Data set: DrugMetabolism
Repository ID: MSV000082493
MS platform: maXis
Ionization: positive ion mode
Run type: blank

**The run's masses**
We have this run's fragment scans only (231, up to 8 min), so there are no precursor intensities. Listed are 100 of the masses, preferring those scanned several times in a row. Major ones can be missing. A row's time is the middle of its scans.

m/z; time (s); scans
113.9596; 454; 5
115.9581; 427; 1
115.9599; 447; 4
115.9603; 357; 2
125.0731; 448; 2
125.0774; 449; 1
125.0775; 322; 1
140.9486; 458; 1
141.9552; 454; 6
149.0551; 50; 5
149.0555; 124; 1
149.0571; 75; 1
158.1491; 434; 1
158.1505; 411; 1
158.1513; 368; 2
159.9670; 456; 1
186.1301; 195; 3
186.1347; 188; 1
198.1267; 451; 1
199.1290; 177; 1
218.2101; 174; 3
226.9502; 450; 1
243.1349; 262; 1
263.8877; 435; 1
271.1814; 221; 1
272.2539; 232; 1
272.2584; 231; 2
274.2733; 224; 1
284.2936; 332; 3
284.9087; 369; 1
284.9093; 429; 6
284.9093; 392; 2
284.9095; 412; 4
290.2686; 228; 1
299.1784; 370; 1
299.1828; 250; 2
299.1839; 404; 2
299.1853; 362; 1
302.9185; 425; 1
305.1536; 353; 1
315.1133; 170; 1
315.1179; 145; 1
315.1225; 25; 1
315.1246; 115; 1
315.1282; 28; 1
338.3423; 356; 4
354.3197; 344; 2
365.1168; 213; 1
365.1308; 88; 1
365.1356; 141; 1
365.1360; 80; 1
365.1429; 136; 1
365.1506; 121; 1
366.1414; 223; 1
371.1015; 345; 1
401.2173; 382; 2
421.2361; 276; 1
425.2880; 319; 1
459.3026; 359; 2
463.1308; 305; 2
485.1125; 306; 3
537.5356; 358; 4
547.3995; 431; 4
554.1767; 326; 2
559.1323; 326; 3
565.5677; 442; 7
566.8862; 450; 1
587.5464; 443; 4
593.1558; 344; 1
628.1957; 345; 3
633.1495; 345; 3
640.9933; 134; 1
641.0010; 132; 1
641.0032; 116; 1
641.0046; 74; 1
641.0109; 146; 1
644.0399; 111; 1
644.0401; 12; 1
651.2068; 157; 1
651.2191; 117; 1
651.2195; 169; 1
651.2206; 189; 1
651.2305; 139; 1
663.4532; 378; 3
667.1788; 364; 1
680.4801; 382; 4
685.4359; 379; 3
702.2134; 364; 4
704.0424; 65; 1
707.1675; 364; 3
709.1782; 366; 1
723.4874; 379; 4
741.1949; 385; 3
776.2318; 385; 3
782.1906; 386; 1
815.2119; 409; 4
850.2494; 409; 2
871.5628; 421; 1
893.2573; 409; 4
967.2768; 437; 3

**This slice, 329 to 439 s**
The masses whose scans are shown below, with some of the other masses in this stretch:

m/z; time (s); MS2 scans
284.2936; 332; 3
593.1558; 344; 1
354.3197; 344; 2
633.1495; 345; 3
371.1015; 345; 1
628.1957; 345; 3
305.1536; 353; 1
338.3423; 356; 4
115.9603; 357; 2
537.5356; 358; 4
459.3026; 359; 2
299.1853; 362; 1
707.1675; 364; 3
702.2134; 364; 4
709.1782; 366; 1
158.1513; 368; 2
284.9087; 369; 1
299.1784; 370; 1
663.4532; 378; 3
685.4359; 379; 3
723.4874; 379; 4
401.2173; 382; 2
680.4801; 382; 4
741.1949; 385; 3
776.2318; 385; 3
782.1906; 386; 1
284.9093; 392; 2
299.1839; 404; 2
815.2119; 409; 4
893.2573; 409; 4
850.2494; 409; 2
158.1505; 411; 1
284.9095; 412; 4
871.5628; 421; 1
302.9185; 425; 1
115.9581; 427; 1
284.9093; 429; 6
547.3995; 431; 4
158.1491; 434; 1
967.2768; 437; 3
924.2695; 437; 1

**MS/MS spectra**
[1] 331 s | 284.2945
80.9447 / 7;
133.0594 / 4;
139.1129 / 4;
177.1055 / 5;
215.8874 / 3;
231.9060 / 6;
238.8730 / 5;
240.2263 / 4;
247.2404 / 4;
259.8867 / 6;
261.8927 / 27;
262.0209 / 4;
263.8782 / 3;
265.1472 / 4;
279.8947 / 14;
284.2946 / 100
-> Best ion formula, uncertain: C18H38NO+.

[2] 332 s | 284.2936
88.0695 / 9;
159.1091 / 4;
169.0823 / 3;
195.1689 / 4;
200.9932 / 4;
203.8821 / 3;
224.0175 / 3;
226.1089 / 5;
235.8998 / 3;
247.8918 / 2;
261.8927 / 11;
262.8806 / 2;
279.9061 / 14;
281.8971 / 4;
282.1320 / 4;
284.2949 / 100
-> Best ion formula, uncertain: C18H38NO+. A better scan would help confirm this.

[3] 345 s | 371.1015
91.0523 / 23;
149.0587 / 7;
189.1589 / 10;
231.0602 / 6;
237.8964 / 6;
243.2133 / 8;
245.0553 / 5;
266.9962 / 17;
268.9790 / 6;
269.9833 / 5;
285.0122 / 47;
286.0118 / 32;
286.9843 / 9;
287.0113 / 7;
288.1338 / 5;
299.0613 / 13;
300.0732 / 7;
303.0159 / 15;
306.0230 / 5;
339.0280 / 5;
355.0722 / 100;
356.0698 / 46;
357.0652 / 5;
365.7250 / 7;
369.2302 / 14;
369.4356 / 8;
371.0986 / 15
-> Reads as siloxane background ion. Estimated probability 0.95.

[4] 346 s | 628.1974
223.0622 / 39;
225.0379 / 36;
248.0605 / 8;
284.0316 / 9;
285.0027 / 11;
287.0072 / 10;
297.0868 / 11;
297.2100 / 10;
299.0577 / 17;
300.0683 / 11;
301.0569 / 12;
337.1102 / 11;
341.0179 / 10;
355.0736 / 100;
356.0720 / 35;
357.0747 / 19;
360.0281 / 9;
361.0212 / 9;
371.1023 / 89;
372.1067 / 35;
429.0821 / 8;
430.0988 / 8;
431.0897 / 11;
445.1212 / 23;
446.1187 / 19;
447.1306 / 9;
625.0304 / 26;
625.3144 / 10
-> Reads as siloxane background ion. A better scan would help confirm this. Estimated probability 0.93.

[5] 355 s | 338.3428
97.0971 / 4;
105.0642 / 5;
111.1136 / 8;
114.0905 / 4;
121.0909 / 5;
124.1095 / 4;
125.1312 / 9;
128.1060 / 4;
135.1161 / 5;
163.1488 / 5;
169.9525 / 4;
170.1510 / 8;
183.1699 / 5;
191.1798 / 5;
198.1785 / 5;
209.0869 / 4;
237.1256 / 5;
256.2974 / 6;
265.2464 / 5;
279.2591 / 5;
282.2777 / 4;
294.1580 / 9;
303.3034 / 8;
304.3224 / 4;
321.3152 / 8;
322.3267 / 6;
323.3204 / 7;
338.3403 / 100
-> Losses from the precursor: NH3 to 321.3152, H2O + NH3 to 303.3034, C4H8 to 282.2777. Composition C22H44NO+; not identified further. A better scan would help confirm this.

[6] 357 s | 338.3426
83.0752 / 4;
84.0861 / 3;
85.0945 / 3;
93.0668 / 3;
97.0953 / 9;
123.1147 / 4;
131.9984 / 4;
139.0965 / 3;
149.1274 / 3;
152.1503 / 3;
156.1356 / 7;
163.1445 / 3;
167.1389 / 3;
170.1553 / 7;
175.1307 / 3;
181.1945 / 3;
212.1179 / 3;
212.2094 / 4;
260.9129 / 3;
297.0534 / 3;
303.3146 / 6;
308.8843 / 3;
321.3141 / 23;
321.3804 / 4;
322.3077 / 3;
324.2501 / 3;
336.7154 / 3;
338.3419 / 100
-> Losses from the precursor: NH3 to 321.3141. Composition C22H44NO+; not identified further. A better scan would help confirm this.

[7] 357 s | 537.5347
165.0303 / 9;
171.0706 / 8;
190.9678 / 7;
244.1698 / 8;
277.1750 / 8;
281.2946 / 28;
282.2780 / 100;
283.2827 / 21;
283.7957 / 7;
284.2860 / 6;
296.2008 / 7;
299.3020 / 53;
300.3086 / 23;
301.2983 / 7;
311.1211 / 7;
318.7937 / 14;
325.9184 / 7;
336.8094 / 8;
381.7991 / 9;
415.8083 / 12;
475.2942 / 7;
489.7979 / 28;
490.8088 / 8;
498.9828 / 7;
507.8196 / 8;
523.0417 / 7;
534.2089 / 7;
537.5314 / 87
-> Best ion formula, uncertain: C34H69N2O2+. Estimated probability 0.59. Likely class: Fatty Acyls.
Ranked candidates for C34H68N2O2 [M+H]+:
  N-[2-(hexadecanoylamino)ethyl]hexadecanamide, CCCCCCCCCCCCCCCC(=O)NCCNC(=O)CCCCCCCCCCCCCCC, p=0.21
  2-hexyl-N-[2-(2-hexyldecanoylamino)ethyl]decanamide, CCCCCCCCC(CCCCCC)C(=O)NCCNC(=O)C(CCCCCC)CCCCCCCC, p=0.03
  something else, p=0.76

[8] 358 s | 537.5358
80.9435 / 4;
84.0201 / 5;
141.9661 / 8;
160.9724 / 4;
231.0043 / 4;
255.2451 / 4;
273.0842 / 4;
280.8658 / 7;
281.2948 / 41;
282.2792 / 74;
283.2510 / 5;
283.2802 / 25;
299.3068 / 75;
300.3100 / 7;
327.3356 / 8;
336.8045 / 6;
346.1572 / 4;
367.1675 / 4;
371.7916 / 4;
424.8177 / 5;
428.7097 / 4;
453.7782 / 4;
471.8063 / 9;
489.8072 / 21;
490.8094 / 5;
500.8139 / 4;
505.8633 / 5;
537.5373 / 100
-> Best ion formula, uncertain: C34H69N2O2+. Estimated probability 0.59.
Ranked candidates for C34H68N2O2 [M+H]+:
  N-[2-(hexadecanoylamino)ethyl]hexadecanamide, CCCCCCCCCCCCCCCC(=O)NCCNC(=O)CCCCCCCCCCCCCCC, p=0.21
  2-hexyl-N-[2-(2-hexyldecanoylamino)ethyl]decanamide, CCCCCCCCC(CCCCCC)C(=O)NCCNC(=O)C(CCCCCC)CCCCCCCC, p=0.03
  something else, p=0.76

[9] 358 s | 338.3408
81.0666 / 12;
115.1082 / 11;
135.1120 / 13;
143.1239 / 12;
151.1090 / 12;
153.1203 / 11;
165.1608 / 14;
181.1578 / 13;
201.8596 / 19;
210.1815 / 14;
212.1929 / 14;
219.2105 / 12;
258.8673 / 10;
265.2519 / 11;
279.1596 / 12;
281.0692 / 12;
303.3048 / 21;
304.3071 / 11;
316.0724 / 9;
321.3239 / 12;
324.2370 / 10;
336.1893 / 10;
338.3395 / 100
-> Losses from the precursor: H2O + NH3 to 303.3048. Composition C22H44NO+; not identified further. A better scan would help confirm this.

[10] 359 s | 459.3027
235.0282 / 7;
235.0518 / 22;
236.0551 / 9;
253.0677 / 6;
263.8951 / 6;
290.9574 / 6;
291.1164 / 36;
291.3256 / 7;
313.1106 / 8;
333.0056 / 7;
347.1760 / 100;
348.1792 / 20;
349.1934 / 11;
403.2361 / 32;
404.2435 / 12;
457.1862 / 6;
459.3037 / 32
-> Losses from the precursor: C4H8 to 403.2361. Best ion formula, uncertain: C30H39N2O2+. A better scan would help confirm this. Estimated probability 0.70.

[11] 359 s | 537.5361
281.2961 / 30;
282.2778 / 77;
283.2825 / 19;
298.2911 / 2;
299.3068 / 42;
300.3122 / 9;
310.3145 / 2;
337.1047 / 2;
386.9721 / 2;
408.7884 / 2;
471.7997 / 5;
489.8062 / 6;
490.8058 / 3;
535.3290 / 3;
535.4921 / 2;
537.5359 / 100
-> [M+H]+ of C34H68N2O2; a weak lead is N-[2-(hexadecanoylamino)ethyl]hexadecanamide, CCCCCCCCCCCCCCCC(=O)NCCNC(=O)CCCCCCCCCCCCCCC or something close to it. Estimated probability 0.62. Likely class: Fatty Acyls. A better scan would help confirm this.

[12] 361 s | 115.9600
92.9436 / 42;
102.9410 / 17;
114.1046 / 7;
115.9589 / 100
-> Reads as inorganic or metal-containing ion. Estimated probability 0.80.

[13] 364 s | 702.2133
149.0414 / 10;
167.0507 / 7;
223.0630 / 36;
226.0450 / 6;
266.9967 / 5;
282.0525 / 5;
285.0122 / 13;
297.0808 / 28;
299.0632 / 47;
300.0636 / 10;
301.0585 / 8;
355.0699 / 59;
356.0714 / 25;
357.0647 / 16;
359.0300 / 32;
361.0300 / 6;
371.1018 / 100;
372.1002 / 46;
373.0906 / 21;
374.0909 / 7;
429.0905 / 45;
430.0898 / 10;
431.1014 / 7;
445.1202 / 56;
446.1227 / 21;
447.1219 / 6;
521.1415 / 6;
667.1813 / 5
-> Reads as siloxane background ion. Estimated probability 0.95.

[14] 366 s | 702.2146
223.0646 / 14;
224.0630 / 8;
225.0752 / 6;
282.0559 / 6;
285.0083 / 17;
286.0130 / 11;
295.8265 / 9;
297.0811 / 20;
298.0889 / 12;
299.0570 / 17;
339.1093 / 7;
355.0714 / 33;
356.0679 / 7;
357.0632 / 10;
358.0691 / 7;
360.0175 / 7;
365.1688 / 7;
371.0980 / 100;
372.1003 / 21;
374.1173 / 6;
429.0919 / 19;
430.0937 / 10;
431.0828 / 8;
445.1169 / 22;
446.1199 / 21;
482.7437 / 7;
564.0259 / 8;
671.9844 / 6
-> Reads as siloxane background ion. Estimated probability 0.95.

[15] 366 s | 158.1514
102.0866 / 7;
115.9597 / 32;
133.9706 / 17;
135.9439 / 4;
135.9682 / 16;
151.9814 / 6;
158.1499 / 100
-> Reads as inorganic or metal-containing ion. A better scan would help confirm this. Estimated probability 0.76.

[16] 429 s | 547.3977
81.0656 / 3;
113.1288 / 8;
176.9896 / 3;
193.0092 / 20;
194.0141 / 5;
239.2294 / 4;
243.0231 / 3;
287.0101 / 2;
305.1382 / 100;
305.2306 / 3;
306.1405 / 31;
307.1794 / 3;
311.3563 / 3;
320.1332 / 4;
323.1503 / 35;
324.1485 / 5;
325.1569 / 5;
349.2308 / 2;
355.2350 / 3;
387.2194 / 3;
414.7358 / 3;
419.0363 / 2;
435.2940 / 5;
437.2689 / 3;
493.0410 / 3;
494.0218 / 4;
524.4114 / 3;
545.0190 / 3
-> Likely formula C33H54O6 ([M+H]+, ion C33H55O6+). A better scan would help confirm this. Estimated probability 0.86.
Ranked candidates for C33H54O6 [M+H]+:
  Tris(2-ethylhexyl)trimellitate, CCCCC(CC)COC(=O)c1ccc(C(=O)OCC(CC)CCCC)c(C(=O)OCC(CC)CCCC)c1, p=0.34
  trioctyl benzene-1,2,4-tricarboxylate, CCCCCCCCOC(=O)c1ccc(C(=O)OCCCCCCCC)c(C(=O)OCCCCCCCC)c1, p=0.15
  tris(2-methylheptyl) benzene-1,2,4-tricarboxylate, CCCCCC(C)COC(=O)c1ccc(C(=O)OCC(C)CCCCC)c(C(=O)OCC(C)CCCCC)c1, p=0.10
  trioctan-2-yl benzene-1,2,4-tricarboxylate, CCCCCCC(C)OC(=O)c1ccc(C(=O)OC(C)CCCCCC)c(C(=O)OC(C)CCCCCC)c1, p=0.03
  something else, p=0.38

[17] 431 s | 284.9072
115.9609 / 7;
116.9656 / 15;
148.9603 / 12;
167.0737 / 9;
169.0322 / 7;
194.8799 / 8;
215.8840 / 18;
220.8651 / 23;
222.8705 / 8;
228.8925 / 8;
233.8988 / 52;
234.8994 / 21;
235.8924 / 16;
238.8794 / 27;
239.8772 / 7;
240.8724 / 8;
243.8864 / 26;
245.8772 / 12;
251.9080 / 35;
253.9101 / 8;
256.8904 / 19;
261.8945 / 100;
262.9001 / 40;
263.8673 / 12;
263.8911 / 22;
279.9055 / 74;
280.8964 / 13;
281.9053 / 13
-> Reads as inorganic or metal-containing ion. Estimated probability 0.80.

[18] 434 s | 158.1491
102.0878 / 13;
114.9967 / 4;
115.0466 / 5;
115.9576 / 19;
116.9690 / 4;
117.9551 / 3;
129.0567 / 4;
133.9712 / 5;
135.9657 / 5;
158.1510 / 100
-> Reads as inorganic or metal-containing ion. A better scan would help confirm this. Estimated probability 0.62.

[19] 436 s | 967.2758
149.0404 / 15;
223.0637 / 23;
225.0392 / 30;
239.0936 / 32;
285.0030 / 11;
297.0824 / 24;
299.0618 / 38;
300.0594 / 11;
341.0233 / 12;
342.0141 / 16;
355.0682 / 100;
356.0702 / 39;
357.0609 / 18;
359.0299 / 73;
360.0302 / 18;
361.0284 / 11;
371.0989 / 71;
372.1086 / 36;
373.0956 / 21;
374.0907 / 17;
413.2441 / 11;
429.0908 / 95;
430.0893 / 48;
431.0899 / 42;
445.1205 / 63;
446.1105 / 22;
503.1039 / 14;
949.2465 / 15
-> Reads as siloxane background ion. Estimated probability 0.95.

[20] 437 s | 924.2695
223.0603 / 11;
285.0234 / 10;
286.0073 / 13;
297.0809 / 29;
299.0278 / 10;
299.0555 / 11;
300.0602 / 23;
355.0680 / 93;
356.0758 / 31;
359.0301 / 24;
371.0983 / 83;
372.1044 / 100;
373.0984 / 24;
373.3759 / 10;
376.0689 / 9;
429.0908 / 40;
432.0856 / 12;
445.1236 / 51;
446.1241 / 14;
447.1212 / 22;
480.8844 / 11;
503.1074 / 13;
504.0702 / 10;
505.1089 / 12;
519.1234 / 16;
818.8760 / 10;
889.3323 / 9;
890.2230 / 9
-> Reads as siloxane background ion. A better scan would help confirm this. Estimated probability 0.93.

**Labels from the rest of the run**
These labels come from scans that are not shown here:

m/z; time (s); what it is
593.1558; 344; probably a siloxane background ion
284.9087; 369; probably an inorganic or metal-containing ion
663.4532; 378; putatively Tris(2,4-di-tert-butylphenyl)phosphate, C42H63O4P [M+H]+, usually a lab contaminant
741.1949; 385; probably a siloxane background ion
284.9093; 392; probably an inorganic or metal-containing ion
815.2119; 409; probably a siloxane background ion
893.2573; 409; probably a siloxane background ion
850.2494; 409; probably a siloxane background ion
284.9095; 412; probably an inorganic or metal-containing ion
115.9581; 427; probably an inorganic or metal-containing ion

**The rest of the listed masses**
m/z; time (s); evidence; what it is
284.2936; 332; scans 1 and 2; tentatively C18H38NO+
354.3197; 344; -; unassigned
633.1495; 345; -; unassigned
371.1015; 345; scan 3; probably a siloxane background ion
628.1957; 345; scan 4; probably a siloxane background ion
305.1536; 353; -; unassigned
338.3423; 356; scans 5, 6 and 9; probably C22H44NO+
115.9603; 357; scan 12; probably an inorganic or metal-containing ion
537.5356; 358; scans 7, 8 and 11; tentatively N-[2-(hexadecanoylamino)ethyl]hexadecanamide or an isomer, C34H68N2O2 [M+H]+, usually a lab contaminant
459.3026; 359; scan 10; tentatively C30H39N2O2+
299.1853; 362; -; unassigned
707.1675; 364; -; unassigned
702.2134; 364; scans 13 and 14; probably a siloxane background ion
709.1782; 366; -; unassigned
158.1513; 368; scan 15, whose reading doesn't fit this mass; unassigned
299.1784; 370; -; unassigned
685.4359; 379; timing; probably [M+Na]+ of the molecule that gives 663.4532 (putatively Tris(2,4-di-tert-butylphenyl)phosphate), usually a lab contaminant
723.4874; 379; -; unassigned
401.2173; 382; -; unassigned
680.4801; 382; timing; probably [M+NH4]+ of the molecule that gives 663.4532 (putatively Tris(2,4-di-tert-butylphenyl)phosphate), usually a lab contaminant
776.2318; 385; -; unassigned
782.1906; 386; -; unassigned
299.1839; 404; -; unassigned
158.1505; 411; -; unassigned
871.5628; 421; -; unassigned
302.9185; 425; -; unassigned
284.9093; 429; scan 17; probably an inorganic or metal-containing ion
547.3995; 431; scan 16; probably C33H54O6 [M+H]+
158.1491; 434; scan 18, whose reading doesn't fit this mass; unassigned
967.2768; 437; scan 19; probably a siloxane background ion
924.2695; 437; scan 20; probably a siloxane background ion

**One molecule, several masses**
- At 378 s, 3 masses probably come from one molecule, putatively Tris(2,4-di-tert-butylphenyl)phosphate (C42H63O4P), usually a lab contaminant: 663.4532 [M+H]+, 685.4359 [M+Na]+ and 680.4801 [M+NH4]+.